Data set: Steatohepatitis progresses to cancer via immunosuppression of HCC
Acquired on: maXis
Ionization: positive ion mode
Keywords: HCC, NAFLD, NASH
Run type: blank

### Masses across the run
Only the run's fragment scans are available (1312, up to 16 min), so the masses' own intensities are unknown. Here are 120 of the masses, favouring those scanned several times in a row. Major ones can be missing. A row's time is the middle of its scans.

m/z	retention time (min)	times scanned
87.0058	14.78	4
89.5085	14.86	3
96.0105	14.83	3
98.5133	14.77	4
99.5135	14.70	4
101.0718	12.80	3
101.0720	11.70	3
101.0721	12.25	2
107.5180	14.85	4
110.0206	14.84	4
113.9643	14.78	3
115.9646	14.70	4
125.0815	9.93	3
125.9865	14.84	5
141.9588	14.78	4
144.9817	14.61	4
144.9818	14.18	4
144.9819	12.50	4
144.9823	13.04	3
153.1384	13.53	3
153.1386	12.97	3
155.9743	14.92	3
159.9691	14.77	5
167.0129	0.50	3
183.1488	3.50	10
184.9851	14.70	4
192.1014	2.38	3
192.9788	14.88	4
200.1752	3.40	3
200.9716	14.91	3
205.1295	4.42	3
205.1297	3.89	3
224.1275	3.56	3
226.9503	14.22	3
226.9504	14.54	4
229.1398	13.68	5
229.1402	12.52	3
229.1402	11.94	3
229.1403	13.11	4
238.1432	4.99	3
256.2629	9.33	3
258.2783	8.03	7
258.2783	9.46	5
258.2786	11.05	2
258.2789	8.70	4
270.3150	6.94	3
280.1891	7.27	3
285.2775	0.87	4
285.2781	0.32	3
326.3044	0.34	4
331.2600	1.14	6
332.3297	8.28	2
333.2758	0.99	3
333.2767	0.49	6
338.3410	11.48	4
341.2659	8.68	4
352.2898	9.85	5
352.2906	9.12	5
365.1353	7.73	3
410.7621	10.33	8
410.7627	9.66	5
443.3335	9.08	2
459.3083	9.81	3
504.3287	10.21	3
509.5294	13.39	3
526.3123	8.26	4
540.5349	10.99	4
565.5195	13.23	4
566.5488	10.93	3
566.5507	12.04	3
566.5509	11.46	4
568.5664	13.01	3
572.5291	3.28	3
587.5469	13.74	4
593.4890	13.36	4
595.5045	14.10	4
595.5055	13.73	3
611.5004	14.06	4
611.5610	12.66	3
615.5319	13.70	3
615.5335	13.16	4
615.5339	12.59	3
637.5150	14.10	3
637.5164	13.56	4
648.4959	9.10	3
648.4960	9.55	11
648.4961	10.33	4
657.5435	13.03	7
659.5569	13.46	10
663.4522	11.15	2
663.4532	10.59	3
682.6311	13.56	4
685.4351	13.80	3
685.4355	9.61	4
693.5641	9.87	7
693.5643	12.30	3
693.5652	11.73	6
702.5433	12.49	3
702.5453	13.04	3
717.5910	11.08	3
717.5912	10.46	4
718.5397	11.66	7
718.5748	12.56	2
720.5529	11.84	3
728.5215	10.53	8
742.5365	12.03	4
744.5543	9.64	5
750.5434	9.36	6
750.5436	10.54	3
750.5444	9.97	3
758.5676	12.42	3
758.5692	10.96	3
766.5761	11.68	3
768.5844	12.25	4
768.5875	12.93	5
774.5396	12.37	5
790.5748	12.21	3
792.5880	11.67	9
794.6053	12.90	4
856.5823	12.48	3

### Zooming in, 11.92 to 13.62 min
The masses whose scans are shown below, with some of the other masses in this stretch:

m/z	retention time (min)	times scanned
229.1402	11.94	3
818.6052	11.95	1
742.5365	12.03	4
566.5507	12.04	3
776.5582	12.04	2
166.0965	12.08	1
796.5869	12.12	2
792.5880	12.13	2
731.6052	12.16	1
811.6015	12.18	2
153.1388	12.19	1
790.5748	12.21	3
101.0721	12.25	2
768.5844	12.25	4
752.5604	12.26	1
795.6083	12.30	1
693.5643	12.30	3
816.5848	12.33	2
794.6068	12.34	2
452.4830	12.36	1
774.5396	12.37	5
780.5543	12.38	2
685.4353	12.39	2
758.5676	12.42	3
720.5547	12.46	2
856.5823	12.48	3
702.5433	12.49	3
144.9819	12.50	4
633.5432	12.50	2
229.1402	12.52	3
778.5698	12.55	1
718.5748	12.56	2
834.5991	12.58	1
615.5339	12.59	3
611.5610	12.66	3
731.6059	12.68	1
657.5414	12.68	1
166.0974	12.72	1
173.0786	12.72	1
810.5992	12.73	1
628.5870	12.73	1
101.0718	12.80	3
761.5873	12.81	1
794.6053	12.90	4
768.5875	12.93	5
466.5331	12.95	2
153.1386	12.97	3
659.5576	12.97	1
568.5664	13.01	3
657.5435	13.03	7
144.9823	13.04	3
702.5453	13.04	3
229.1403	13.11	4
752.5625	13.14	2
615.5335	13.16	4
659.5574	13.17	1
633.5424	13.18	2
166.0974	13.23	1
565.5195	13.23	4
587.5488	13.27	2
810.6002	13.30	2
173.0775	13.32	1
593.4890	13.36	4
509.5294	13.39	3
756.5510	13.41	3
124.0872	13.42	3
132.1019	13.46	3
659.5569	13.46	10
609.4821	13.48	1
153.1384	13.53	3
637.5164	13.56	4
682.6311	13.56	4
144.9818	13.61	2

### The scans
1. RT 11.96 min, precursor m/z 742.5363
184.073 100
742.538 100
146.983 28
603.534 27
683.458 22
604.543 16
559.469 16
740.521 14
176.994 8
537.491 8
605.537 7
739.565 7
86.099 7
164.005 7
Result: The ion is C39H78NNaO8P+. Likely class: Glycerophospholipids. Another ion of the same compound would help confirm this.
Assigned peaks:
  146.983 C4H4O4P+
  537.491 C34H65O4+
  603.534 C37H72NaO4+
  604.543 C35H75NO4P+
  683.458 C36H69NaO8P+ loss of C3H9N
  742.538 C39H78NNaO8P+ (precursor)

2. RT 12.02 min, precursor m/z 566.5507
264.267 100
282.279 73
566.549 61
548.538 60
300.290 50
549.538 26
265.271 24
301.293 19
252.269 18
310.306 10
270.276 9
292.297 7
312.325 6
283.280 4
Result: The fragments point to ceramide: Cer 18:1;O2/18:0, C36H71NO3, [M+H]+.
Assigned peaks:
  252.269 C17H34N+
  264.267 C18H34N+
  270.276 C17H36NO+
  282.279 C18H36NO+
  292.297 C20H38N+
  300.290 C18H38NO2+
  312.325 C20H42NO+
  548.538 C36H70NO2+ loss of H2O
  566.549 C36H72NO3+ (precursor)

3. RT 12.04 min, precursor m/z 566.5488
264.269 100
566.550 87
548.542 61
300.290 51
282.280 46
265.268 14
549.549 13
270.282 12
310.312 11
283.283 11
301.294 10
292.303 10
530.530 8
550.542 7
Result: ceramide; Cer 18:1;O2/18:0; C36H71NO3; [M+H]+.
Assigned peaks:
  264.269 C18H34N+
  282.280 C18H36NO+
  300.290 C18H38NO2+
  310.312 C20H40NO+
  530.530 C36H68NO+ loss of 2 H2O
  548.542 C36H70NO2+ loss of H2O
  566.550 C36H72NO3+ (precursor)

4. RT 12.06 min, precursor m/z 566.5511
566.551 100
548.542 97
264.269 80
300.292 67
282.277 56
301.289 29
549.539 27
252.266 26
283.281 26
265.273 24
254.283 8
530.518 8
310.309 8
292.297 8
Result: Cer 18:1;O2/18:0, C36H71NO3, [M+H]+; ceramide by its class-specific fragments.
Assigned peaks:
  252.266 C17H34N+
  254.283 C17H36N+
  264.269 C18H34N+
  282.277 C18H36NO+
  292.297 C20H38N+
  300.292 C18H38NO2+
  301.289 C22H37+
  310.309 C20H40NO+
  548.542 C36H70NO2+ loss of H2O
  566.551 C36H72NO3+ (precursor)

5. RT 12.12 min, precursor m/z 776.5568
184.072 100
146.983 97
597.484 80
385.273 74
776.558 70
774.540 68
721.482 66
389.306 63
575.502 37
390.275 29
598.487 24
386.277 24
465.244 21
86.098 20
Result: Ion formula probably C45H79NO7P+.
Assigned peaks:
  146.983 C4H4O4P+
  184.072 C5H15NO4P+
  389.306 C25H41O3+
  465.244 C25H38O6P+
  575.502 C37H67O4+
  776.558 C45H79NO7P+ (precursor)

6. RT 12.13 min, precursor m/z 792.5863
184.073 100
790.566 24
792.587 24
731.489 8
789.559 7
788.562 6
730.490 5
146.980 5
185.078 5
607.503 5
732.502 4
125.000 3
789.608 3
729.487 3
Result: Ion formula probably C46H83NO7P+. This scan alone may not settle the call.
Assigned peaks:
  184.073 C5H15NO4P+
  792.587 C46H83NO7P+ (precursor)

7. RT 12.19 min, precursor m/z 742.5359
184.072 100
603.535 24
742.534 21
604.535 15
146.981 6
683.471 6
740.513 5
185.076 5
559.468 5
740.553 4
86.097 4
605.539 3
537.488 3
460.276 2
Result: Ion formula probably C41H77NO8P+.
Assigned peaks:
  86.097 C5H12N+
  184.072 C5H15NO4P+
  603.535 C39H71O4+
  683.471 C38H68O8P+ loss of C3H9N
  742.534 C41H77NO8P+ (precursor)

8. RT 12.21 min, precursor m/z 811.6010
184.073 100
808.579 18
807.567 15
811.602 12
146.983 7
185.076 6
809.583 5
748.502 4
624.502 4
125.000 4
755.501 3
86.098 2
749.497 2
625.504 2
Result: Likely the lipid PC 38:4 (C46H84NO8P, [M+H]+). What was isolated is the M+1 isotope of that ion.

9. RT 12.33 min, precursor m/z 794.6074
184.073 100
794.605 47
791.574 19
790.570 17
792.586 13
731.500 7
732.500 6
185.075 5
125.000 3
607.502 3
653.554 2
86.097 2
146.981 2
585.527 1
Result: [M+H]+ of PC O-38:5, C46H84NO7P (rule-based lipid annotation).
Assigned peaks:
  184.073 C5H15NO4P+
  794.605 C46H85NO7P+ (precursor)

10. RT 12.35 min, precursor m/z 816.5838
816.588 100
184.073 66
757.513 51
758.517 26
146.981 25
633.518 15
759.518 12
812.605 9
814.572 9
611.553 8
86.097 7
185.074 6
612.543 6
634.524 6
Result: Comes out with scan 9, and the two masses fit one molecule, C46H84NO7P, as [M+H]+ there and [M+Na]+ here. That would make the ion C46H84NNaO7P+.
Assigned peaks:
  86.097 C5H12N+
  146.981 C2H5NaO4P+
  757.513 C43H75NaO7P+ loss of C3H9N
  816.588 C46H84NNaO7P+ (precursor)

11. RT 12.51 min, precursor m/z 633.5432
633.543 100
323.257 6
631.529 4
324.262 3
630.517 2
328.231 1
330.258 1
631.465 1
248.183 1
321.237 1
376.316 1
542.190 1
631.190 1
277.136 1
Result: Ion formula probably C40H73O5+. Another ion of the same compound would help confirm this.

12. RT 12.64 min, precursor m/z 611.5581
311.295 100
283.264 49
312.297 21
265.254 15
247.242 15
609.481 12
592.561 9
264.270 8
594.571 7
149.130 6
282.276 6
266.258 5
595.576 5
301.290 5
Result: Ion formula probably C38H75O5+.
Candidates for C38H74O5 [M+H]+, with the chance of each:
  13% (18-ethoxy-18-oxooctadecan-7-yl) 12-hydroxyoctadecanoate, CCCCCCC(O)CCCCCCCCCCC(=O)OC(CCCCCC)CCCCCCCCCCC(=O)OCC
  8% 2-(2-hexadecanoyloxyethoxy)ethyl octadecanoate, CCCCCCCCCCCCCCCCCC(=O)OCCOCCOC(=O)CCCCCCCCCCCCCCC
  79% something else
Assigned peaks:
  247.242 C18H31+
  265.254 C18H33O+
  283.264 C18H35O2+
  301.290 C22H37+
  311.295 C20H39O2+

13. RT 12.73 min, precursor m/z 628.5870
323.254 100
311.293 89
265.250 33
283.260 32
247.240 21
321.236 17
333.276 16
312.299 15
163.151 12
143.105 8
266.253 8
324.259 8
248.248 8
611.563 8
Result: Ion formula probably C38H78NO5+.
Assigned peaks:
  143.105 C8H15O2+
  247.240 C18H31+
  265.250 C18H33O+
  283.260 C18H35O2+
  311.293 C20H39O2+
  333.276 C22H37O2+
  611.563 C38H75O5+ loss of NH3

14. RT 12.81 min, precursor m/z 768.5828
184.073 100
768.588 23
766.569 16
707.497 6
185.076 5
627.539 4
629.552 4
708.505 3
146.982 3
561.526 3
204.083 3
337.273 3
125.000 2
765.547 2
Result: Tentatively the lipid PC O-36:4 (C44H82NO7P, [M+H]+). This scan alone may not settle the call.
Assigned peaks:
  184.073 C5H15NO4P+
  627.539 C41H71O4+
  629.552 C41H73O4+
  768.588 C44H83NO7P+ (precursor)

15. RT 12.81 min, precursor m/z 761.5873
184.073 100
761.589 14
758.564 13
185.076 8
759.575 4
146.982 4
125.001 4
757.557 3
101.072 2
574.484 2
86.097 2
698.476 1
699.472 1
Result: Likely the lipid PC 34:1 (C42H82NO8P, [M+H]+). What was isolated is the M+1 isotope of that ion.

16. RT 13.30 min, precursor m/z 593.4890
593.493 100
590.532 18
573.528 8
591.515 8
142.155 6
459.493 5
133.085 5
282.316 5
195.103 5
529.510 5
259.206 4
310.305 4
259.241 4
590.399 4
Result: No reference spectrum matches. No confident formula.

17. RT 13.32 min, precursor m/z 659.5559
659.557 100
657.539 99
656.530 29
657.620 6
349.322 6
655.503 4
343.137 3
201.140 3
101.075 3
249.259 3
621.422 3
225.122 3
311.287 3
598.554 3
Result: Ion formula probably C42H75O5+. This scan alone may not settle the call.

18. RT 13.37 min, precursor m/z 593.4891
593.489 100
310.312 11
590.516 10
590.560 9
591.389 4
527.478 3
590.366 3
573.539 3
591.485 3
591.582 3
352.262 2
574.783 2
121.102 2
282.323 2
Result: Ion formula probably C38H66NaO3+. Another ion of the same compound would help confirm this.

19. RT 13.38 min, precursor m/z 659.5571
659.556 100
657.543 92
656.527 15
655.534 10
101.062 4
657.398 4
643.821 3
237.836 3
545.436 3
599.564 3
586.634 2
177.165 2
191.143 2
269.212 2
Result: Ion formula probably C42H75O5+. This scan alone may not settle the call.

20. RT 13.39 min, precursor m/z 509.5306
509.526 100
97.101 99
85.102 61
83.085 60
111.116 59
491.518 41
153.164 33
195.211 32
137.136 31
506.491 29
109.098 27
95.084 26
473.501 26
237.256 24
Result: Ion formula probably C34H69O2+.
Assigned peaks:
  83.085 C6H11+
  85.102 C6H13+
  95.084 C7H11+
  97.101 C7H13+
  111.116 C8H15+
  153.164 C11H21+
  195.211 C14H27+
  237.256 C17H33+
  491.518 C34H67O+ loss of H2O
  509.526 C34H69O2+ (precursor)

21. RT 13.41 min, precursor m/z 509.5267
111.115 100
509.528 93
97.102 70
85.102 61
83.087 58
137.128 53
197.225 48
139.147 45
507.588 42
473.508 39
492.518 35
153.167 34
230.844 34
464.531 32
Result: Ion formula probably C34H69O2+. This scan alone may not settle the call.

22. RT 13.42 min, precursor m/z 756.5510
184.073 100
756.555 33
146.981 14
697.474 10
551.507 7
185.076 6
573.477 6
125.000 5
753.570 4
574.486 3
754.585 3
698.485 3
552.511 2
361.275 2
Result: C42H79NO8P+; most likely C42H78NO8P as [M+H]+. No structure assigned. Likely class: Glycerophospholipids.
Assigned peaks:
  125.000 C2H6O4P+
  184.073 C5H15NO4P+
  551.507 C35H67O4+
  697.474 C39H70O8P+ loss of C3H9N
  756.555 C42H79NO8P+ (precursor)

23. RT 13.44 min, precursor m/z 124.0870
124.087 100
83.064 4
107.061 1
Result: The ion is C6H10N3+. This scan alone may not settle the call.

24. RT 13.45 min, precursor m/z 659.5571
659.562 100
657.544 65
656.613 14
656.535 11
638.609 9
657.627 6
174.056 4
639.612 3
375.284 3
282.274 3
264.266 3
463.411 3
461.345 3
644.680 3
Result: Ion formula probably C42H75O5+. This scan alone may not settle the call.

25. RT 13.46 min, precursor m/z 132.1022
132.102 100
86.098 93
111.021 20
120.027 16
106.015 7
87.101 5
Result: C6H14NO2+; most likely C6H13NO2 as [M+H]+. No structure assigned. Likely class: Carboxylic acids and derivatives. This scan alone may not settle the call.
Candidates for C6H13NO2 [M+H]+, with the chance of each:
  16% Leucine, CC(C)CC(N)C(=O)O
  4% Isoleucine, CCC(C)C(N)C(=O)O
  80% something else
Assigned peaks:
  86.098 C5H12N+ loss of CH2O2
  132.102 C6H14NO2+ (precursor)

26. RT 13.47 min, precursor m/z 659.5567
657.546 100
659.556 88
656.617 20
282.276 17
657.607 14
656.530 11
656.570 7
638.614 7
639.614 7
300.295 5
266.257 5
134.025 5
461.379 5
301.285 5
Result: Ion formula probably C42H75O5+. This scan alone may not settle the call.

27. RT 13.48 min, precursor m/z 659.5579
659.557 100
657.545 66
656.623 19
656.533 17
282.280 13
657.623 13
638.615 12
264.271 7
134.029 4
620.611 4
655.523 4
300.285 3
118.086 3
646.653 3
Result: Ion formula probably C42H75O5+. This scan alone may not settle the call.

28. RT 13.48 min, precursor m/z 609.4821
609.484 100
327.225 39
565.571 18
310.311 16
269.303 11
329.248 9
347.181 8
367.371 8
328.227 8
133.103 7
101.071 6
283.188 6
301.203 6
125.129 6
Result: Ion formula probably C40H65O4+. This scan alone may not settle the call.

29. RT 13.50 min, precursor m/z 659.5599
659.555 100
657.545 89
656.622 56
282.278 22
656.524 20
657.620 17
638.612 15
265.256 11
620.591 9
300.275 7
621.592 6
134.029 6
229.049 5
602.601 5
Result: Ion formula probably C42H75O5+.

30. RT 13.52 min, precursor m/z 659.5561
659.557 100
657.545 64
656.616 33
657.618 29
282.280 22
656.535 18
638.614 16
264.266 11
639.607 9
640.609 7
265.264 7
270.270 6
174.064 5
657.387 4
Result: Likely inorganic or metal-containing ion. This scan alone may not settle the call.

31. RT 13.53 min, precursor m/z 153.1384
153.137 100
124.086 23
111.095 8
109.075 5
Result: Ion formula probably C9H17N2+.

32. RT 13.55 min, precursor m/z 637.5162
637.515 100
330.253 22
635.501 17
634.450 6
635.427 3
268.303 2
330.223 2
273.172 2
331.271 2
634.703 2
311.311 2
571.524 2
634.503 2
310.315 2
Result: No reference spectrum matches. No confident formula.

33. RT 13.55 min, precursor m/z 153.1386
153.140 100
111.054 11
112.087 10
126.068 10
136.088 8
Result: Ion formula probably C9H17N2+. This scan alone may not settle the call.

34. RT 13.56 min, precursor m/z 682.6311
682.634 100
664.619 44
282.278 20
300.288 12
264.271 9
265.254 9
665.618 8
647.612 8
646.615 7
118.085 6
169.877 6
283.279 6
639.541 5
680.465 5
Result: Likely the lipid Cer 42:1;O4 (C42H83NO5, [M+H]+).
Assigned peaks:
  118.085 C5H12NO2+
  264.271 C18H34N+
  265.254 C18H33O+
  282.278 C18H36NO+
  300.288 C18H38NO2+
  646.615 C42H80NO3+ loss of 2 H2O
  664.619 C42H82NO4+ loss of H2O
  682.634 C42H84NO5+ (precursor)

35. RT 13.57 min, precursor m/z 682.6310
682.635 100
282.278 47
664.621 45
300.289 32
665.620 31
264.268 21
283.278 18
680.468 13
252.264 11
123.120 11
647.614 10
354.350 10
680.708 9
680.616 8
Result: Likely the lipid Cer 42:1;O4 (C42H83NO5, [M+H]+).

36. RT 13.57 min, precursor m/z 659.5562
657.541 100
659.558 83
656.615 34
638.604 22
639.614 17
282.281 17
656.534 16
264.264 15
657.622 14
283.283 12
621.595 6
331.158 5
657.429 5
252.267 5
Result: Ion formula probably C42H75O5+. This scan alone may not settle the call.

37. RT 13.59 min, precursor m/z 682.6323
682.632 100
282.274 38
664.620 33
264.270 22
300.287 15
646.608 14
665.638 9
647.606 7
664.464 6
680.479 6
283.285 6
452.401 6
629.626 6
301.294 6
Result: The ion is C42H84NO5+.

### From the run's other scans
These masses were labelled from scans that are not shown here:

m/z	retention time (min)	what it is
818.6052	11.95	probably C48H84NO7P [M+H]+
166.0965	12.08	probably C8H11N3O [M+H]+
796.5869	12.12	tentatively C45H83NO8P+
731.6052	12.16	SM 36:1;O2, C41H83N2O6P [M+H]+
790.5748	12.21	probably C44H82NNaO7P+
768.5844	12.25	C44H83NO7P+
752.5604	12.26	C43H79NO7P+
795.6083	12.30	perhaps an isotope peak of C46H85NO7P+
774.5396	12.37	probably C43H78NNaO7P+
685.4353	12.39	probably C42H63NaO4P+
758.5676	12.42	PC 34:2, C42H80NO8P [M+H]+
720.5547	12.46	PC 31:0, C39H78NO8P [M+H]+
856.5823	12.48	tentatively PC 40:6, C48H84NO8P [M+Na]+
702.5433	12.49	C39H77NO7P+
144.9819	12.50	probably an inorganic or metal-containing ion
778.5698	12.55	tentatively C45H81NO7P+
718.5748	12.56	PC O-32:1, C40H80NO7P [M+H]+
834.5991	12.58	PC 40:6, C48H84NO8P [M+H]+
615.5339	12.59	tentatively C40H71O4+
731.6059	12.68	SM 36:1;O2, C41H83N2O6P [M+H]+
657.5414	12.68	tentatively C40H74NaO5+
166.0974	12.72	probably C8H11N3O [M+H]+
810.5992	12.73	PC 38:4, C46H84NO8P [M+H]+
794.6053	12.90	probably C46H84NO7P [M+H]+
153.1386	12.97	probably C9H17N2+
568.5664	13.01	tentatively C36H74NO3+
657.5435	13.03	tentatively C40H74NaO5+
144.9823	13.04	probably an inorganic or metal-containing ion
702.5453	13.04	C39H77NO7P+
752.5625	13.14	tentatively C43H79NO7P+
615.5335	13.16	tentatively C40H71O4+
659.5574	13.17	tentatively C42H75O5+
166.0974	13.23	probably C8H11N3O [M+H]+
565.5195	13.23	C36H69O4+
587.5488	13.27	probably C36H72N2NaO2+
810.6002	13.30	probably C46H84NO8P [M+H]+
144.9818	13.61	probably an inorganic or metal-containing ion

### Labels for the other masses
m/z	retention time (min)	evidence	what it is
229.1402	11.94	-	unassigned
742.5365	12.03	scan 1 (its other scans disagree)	probably C39H78NNaO8P+
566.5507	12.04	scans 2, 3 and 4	Cer 18:1;O2/18:0, C36H71NO3 [M+H]+
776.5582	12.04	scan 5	tentatively C45H79NO7P+
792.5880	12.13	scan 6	tentatively C46H83NO7P+
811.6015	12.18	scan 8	perhaps an isotope peak of C46H85NO8P+
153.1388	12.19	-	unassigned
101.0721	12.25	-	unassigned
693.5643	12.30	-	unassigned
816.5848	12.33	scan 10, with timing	probably [M+Na]+ of the molecule that gives 794.6068 (PC O-38:5)
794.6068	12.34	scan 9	PC O-38:5, C46H84NO7P [M+H]+
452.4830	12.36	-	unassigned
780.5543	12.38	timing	probably [M+Na]+ of the molecule that gives 758.5676 (PC 34:2)
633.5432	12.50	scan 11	tentatively C40H73O5+
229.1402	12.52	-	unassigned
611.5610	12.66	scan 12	tentatively C38H75O5+
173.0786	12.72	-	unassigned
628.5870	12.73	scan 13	tentatively C38H78NO5+
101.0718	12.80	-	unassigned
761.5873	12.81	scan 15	perhaps an isotope peak of C42H83NO8P+
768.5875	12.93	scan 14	tentatively PC O-36:4, C44H82NO7P [M+H]+
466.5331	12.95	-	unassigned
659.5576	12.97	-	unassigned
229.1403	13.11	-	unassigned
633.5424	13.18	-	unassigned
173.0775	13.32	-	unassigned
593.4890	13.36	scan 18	tentatively C38H66NaO3+
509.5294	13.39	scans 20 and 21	tentatively C34H69O2+
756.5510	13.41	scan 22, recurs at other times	probably C42H78NO8P [M+H]+ (perhaps background, or a peak's tail)
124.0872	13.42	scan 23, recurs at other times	probably C6H10N3+ (perhaps background, or a peak's tail)
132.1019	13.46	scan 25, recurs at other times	probably C6H13NO2 [M+H]+ (perhaps background, or a peak's tail)
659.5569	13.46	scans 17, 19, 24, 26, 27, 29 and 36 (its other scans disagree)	tentatively C42H75O5+
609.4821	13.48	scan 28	tentatively C40H65O4+
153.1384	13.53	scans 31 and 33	tentatively C9H17N2+
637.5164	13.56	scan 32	unassigned
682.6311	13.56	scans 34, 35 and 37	likely Cer 42:1;O4, C42H83NO5 [M+H]+

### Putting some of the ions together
- At 12.34 min, 2 masses probably come from one molecule, PC O-38:5 (C46H84NO7P): 794.6068 [M+H]+ and 816.5848 [M+Na]+.
- At 12.42 min, 2 masses probably come from one molecule, PC 34:2 (C42H80NO8P): 758.5676 [M+H]+ and 780.5543 [M+Na]+.